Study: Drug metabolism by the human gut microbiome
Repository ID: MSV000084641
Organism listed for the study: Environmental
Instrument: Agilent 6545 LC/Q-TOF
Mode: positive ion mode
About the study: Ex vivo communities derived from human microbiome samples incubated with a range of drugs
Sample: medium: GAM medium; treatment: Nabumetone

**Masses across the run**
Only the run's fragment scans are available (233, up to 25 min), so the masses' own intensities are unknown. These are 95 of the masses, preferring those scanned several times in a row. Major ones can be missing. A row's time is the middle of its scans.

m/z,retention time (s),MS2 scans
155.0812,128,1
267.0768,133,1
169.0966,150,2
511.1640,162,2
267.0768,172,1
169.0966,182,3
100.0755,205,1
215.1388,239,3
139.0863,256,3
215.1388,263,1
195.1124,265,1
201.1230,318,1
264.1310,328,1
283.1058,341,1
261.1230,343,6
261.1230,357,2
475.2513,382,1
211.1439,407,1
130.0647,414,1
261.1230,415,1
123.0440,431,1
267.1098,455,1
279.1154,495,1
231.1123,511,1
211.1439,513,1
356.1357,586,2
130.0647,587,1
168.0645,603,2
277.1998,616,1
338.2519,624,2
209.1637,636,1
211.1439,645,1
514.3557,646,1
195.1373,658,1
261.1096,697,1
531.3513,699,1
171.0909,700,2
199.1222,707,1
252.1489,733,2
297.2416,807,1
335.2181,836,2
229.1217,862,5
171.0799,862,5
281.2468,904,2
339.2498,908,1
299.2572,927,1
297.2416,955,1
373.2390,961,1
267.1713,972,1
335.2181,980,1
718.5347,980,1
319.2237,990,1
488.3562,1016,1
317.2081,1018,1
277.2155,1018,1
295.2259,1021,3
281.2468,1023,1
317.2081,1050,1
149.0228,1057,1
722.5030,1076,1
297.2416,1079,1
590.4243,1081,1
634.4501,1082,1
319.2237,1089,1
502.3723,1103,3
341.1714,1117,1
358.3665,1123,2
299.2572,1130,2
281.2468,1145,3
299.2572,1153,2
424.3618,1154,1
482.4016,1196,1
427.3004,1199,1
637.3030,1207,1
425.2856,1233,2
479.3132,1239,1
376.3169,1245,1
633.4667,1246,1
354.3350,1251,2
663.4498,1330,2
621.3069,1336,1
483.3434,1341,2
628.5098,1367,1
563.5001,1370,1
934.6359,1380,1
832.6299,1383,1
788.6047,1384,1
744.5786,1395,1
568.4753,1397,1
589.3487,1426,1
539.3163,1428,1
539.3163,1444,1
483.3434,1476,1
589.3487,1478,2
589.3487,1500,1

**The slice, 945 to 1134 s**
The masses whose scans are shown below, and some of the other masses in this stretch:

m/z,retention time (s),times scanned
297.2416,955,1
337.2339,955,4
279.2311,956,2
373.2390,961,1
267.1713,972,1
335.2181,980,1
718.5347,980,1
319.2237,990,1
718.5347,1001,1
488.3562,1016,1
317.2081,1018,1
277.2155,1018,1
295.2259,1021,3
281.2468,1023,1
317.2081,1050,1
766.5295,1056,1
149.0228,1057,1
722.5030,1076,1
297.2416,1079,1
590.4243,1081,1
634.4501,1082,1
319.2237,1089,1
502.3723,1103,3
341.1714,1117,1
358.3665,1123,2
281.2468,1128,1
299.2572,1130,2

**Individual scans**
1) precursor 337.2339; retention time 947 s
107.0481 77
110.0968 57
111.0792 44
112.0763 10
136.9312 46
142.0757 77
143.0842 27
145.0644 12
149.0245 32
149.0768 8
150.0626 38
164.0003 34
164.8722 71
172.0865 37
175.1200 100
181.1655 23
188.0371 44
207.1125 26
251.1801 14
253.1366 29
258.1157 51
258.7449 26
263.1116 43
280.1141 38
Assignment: Ion formula probably C18H34NaO4+. This ion alone may not settle the call. Much of the strong signal is not assigned to this ion.

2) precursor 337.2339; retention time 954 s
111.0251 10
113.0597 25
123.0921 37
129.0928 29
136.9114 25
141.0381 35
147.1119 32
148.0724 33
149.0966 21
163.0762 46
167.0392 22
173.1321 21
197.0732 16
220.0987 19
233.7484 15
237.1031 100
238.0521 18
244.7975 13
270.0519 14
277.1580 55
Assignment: Fragments with one fitting formula: 173.1321 C13H17+, 149.0966 C10H13O+, 123.0921 C7H11N2+. No formula scored well. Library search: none.

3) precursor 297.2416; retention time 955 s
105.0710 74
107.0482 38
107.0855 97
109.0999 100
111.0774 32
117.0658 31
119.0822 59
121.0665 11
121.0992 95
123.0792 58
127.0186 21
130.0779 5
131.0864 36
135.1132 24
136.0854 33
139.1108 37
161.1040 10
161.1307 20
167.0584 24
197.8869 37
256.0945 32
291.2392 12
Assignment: Ion formula probably C18H33O3+. A better scan would help confirm this.

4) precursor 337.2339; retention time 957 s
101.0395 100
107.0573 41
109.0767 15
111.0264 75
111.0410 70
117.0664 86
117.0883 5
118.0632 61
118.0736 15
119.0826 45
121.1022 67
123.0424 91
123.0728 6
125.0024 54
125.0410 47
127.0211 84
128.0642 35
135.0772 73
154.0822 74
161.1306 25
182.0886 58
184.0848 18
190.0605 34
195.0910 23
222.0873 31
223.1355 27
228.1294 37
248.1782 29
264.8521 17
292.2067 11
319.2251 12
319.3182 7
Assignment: Ion formula probably C18H34NaO4+. This ion alone may not settle the call.

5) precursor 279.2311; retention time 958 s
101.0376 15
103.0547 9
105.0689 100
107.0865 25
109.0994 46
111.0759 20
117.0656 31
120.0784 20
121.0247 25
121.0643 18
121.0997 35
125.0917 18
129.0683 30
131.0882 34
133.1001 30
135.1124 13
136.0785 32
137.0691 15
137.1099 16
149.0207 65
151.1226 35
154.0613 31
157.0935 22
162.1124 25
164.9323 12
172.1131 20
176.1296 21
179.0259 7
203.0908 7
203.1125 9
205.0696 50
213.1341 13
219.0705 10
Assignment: Ion formula probably C18H31O2+. Much of the strong signal is not assigned to this ion.

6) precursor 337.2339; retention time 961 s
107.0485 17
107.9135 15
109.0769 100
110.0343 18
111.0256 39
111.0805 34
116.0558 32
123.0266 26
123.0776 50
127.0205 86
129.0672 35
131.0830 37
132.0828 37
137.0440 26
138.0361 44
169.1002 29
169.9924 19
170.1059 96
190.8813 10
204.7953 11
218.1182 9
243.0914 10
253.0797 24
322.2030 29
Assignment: Ion formula probably C18H34NaO4+. This ion alone may not settle the call. Much of the strong signal is not assigned to this ion.

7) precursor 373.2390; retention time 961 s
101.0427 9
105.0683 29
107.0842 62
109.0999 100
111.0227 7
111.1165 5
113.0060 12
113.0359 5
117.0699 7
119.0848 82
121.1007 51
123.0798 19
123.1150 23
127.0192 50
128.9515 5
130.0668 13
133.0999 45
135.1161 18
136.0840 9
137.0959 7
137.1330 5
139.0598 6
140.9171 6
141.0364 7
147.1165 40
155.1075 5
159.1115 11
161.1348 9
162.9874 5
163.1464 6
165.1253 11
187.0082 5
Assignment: Fragments with one fitting formula: 147.1165 C11H15+, 135.1161 C10H15+, 121.1007 C9H13+, 117.0699 C9H9+. No formula scored well. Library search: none.

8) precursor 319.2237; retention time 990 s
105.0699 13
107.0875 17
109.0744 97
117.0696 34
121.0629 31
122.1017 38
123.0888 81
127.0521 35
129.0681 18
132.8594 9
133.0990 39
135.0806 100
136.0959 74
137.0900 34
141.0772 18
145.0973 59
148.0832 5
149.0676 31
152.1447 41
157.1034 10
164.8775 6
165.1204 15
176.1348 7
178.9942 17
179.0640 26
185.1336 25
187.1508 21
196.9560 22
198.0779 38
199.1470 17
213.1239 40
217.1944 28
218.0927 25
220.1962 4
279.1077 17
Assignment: Ion formula probably C18H32NaO3+. This ion alone may not settle the call. Much of the strong signal is not assigned to this ion.

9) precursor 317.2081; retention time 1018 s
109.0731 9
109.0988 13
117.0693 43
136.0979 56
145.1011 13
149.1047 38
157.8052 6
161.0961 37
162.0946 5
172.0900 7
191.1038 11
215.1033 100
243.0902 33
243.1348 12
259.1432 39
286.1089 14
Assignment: Ion formula probably C18H30NaO3+. This ion alone may not settle the call. (p = 0.82).
Peak assignments: m/z 243.1348 C14H20NaO2+; m/z 215.1033 C12H16NaO2+; m/z 191.1038 C10H16NaO2+; m/z 161.0961 C11H13O+; m/z 145.1011 C11H13+; m/z 117.0693 C9H9+

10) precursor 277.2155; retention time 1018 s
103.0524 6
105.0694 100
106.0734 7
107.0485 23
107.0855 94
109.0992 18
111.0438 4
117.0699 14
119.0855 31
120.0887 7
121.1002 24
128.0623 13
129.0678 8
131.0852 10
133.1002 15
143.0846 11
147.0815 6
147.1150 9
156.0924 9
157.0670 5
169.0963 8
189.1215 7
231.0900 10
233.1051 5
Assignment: Ion formula C18H29O2+; adduct and structure open. (p = 1.00). Likely class: Prenol lipids.
Peak assignments: m/z 147.1150 C11H15+; m/z 143.0846 C11H11+; m/z 133.1002 C10H13+; m/z 131.0852 C10H11+; m/z 121.1002 C9H13+; m/z 119.0855 C9H11+; m/z 117.0699 C9H9+; m/z 111.0438 C6H7O2+; m/z 107.0855 C8H11+; m/z 107.0485 C7H7O+; m/z 105.0694 C8H9+; m/z 103.0524 C8H7+

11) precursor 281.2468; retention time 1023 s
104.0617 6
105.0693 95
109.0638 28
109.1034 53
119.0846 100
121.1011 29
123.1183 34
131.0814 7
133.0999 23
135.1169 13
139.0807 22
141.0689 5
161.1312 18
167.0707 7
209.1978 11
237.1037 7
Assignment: Ion formula C18H33O2+; adduct and structure open. (p = 1.00).
Peak assignments: m/z 135.1169 C10H15+; m/z 133.0999 C10H13+; m/z 121.1011 C9H13+; m/z 119.0846 C9H11+; m/z 109.0638 C7H9O+; m/z 105.0693 C8H9+

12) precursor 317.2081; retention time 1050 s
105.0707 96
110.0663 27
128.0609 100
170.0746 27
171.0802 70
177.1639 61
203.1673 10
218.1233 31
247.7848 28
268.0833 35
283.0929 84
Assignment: Ion formula C18H30NaO3+; adduct and structure open. This ion alone may not settle the call.

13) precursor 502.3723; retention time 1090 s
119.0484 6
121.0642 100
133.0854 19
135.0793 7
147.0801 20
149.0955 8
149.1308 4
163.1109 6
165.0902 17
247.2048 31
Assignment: Tentatively CCCCCCCCCc1ccc(OCCOCCOCCOCCOCCOCCO)cc1 (C27H48O7, [M+NH4]+). (p = 0.64). Likely class: Phenol ethers.
Chance of each structure for C27H48O7 [M+NH4]+: CCCCCCCCCc1ccc(OCCOCCOCCOCCOCCOCCO)cc1: 64%; something else: 36%
Peak assignments: m/z 247.2048 C17H27O+; m/z 165.0902 C10H13O2+; m/z 163.1109 C11H15O+; m/z 149.1308 C11H17+; m/z 149.0955 C10H13O+; m/z 147.0801 C10H11O+; m/z 135.0793 C9H11O+; m/z 121.0642 C8H9O+; m/z 119.0484 C8H7O+

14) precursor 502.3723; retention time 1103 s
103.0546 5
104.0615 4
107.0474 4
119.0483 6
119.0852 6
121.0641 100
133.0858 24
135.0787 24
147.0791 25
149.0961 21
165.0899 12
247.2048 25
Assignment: Tentatively CCCCCCCCCc1ccc(OCCOCCOCCOCCOCCOCCO)cc1 (C27H48O7, [M+NH4]+). (p = 0.64). Likely class: Phenol ethers.
Chance of each structure for C27H48O7 [M+NH4]+: CCCCCCCCCc1ccc(OCCOCCOCCOCCOCCOCCO)cc1: 64%; something else: 36%
Peak assignments: m/z 247.2048 C17H27O+; m/z 165.0899 C10H13O2+; m/z 149.0961 C10H13O+; m/z 147.0791 C10H11O+; m/z 135.0787 C9H11O+; m/z 121.0641 C8H9O+; m/z 119.0852 C9H11+; m/z 119.0483 C8H7O+; m/z 107.0474 C7H7O+; m/z 103.0546 C8H7+

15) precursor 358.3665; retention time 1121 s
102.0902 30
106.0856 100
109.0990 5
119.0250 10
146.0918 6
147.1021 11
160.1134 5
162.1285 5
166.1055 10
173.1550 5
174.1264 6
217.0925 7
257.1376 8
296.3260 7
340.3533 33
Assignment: Ion formula probably C22H48NO2+. (p = 0.68).
Chance of each structure for C22H44O2 [M+NH4]+: behenic-acid, CCCCCCCCCCCCCCCCCCCCCC(=O)O: 26%; something else: 74%
Peak assignments: m/z 340.3533 C22H46NO+; m/z 106.0856 C4H12NO2+; m/z 102.0902 C5H12NO+

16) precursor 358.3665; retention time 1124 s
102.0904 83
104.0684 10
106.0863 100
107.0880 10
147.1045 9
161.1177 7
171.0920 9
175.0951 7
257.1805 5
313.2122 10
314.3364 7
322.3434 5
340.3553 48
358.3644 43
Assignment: Ion formula probably C22H48NO2+. (p = 0.59).
Peak assignments: m/z 358.3644 C22H48NO2+ precursor; m/z 340.3553 C22H46NO+; m/z 322.3434 C22H44N+; m/z 106.0863 C4H12NO2+; m/z 102.0904 C5H12NO+

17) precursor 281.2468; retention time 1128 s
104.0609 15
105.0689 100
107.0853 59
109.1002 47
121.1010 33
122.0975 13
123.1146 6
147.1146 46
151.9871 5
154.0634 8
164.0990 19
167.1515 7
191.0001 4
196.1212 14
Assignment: Ion C18H33O2+, likely [M+H]+ of C18H32O2; structure open. A better scan would help confirm this. (p = 0.75).
Peak assignments: m/z 121.1010 C9H13+; m/z 109.1002 C8H13+; m/z 107.0853 C8H11+; m/z 105.0689 C8H9+

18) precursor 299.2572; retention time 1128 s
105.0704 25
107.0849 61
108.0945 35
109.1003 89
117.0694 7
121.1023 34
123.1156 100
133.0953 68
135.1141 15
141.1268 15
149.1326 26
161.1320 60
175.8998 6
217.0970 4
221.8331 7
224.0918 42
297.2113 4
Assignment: Ion formula probably C18H35O3+. (p = 0.83).
Peak assignments: m/z 161.1320 C12H17+; m/z 149.1326 C11H17+; m/z 141.1268 C9H17O+; m/z 123.1156 C9H15+; m/z 117.0694 C9H9+; m/z 109.1003 C8H13+; m/z 107.0849 C8H11+; m/z 105.0704 C8H9+

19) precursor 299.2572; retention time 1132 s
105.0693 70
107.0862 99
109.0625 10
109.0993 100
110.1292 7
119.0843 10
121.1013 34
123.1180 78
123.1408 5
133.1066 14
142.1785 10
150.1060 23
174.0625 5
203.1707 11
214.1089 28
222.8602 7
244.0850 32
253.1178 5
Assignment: Ion C18H35O3+, likely [M+H]+ of C18H34O3; structure open. (p = 0.83).
Peak assignments: m/z 121.1013 C9H13+; m/z 119.0843 C9H11+; m/z 109.0993 C8H13+; m/z 107.0862 C8H11+; m/z 105.0693 C8H9+

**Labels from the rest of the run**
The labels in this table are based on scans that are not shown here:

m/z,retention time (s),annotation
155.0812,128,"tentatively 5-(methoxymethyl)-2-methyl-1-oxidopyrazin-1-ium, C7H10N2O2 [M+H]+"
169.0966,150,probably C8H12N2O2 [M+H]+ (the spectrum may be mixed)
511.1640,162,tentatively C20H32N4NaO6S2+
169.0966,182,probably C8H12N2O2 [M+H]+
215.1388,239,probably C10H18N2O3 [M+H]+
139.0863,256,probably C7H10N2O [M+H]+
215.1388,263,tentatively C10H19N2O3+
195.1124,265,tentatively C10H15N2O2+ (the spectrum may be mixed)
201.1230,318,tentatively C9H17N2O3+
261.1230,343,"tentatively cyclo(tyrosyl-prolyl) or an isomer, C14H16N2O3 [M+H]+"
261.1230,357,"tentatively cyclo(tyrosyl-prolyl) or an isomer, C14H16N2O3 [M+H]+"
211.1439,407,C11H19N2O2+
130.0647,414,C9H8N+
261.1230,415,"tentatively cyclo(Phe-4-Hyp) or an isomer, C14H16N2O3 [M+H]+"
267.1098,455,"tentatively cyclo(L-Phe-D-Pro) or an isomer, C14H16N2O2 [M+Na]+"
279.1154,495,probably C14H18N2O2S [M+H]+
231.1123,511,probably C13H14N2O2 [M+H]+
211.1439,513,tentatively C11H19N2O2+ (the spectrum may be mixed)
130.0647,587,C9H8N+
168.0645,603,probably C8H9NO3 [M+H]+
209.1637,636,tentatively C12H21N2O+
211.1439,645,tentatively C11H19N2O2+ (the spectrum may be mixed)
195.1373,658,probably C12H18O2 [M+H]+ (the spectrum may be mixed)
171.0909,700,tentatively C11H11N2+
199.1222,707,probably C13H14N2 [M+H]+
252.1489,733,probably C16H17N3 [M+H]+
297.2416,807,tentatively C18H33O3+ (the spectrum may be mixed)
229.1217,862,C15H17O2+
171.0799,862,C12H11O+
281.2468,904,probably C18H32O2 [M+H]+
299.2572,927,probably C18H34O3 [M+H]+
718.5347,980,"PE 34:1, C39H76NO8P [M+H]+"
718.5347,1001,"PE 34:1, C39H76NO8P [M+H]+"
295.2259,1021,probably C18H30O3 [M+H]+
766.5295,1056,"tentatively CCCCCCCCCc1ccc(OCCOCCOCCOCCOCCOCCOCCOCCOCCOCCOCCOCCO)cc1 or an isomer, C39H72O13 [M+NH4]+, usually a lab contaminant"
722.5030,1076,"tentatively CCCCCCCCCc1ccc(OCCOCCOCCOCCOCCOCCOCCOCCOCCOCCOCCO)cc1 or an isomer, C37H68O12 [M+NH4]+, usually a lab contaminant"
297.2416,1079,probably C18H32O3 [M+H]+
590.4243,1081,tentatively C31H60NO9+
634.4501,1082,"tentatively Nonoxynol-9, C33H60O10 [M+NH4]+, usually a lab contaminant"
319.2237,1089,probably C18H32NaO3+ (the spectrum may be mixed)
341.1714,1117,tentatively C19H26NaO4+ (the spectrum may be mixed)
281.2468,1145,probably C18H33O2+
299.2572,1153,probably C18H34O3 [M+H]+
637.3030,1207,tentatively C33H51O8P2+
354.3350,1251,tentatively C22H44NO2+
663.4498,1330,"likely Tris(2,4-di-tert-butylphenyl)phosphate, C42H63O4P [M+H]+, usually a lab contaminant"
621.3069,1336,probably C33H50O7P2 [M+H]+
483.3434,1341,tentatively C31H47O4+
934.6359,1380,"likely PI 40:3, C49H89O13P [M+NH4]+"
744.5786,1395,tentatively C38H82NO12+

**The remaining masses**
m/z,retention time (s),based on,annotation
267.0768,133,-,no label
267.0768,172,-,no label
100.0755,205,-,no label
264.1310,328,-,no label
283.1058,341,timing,probably [M+Na]+ of the molecule that gives 261.1230 (tentatively cyclo(tyrosyl-prolyl) or an isomer)
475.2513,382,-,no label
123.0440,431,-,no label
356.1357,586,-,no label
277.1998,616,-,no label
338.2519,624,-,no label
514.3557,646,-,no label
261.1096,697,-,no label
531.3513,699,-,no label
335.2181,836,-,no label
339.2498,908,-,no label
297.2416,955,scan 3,tentatively C18H33O3+
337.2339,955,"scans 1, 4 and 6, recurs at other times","tentatively C18H34NaO4+ (the spectrum may be mixed) (perhaps background, or a peak's tail)"
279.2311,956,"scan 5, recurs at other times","tentatively C18H31O2+ (the spectrum may be mixed) (perhaps background, or a peak's tail)"
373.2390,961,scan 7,no label
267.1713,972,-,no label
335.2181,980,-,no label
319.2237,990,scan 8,tentatively C18H32NaO3+ (the spectrum may be mixed)
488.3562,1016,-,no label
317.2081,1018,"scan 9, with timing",probably [M+Na]+ of the molecule that gives 295.2259 (C18H30O3)
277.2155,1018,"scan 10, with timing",probably [M+H-H2O]+ of the molecule that gives 295.2259 (C18H30O3)
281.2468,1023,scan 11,C18H33O2+
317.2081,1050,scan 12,probably C18H30NaO3+
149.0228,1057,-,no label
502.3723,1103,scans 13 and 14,"tentatively CCCCCCCCCc1ccc(OCCOCCOCCOCCOCCOCCO)cc1, C27H48O7 [M+NH4]+, usually a lab contaminant"
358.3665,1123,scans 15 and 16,tentatively C22H48NO2+
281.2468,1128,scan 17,probably C18H32O2 [M+H]+
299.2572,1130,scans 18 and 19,probably C18H34O3 [M+H]+
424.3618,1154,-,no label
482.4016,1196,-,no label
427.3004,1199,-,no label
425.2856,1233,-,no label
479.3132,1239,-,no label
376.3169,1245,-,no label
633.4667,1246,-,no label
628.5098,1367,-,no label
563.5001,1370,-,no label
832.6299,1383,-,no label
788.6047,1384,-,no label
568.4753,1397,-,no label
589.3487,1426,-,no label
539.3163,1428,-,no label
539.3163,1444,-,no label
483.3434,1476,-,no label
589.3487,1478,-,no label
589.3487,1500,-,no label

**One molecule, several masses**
- At 343 s, 2 masses probably come from one molecule, tentatively cyclo(tyrosyl-prolyl) or an isomer (C14H16N2O3): 261.1230 [M+H]+ and 283.1058 [M+Na]+.
- At 1021 s, 3 masses probably come from one molecule, C18H30O3: 295.2259 [M+H]+, 317.2081 [M+Na]+ and 277.2155 [M+H-H2O]+.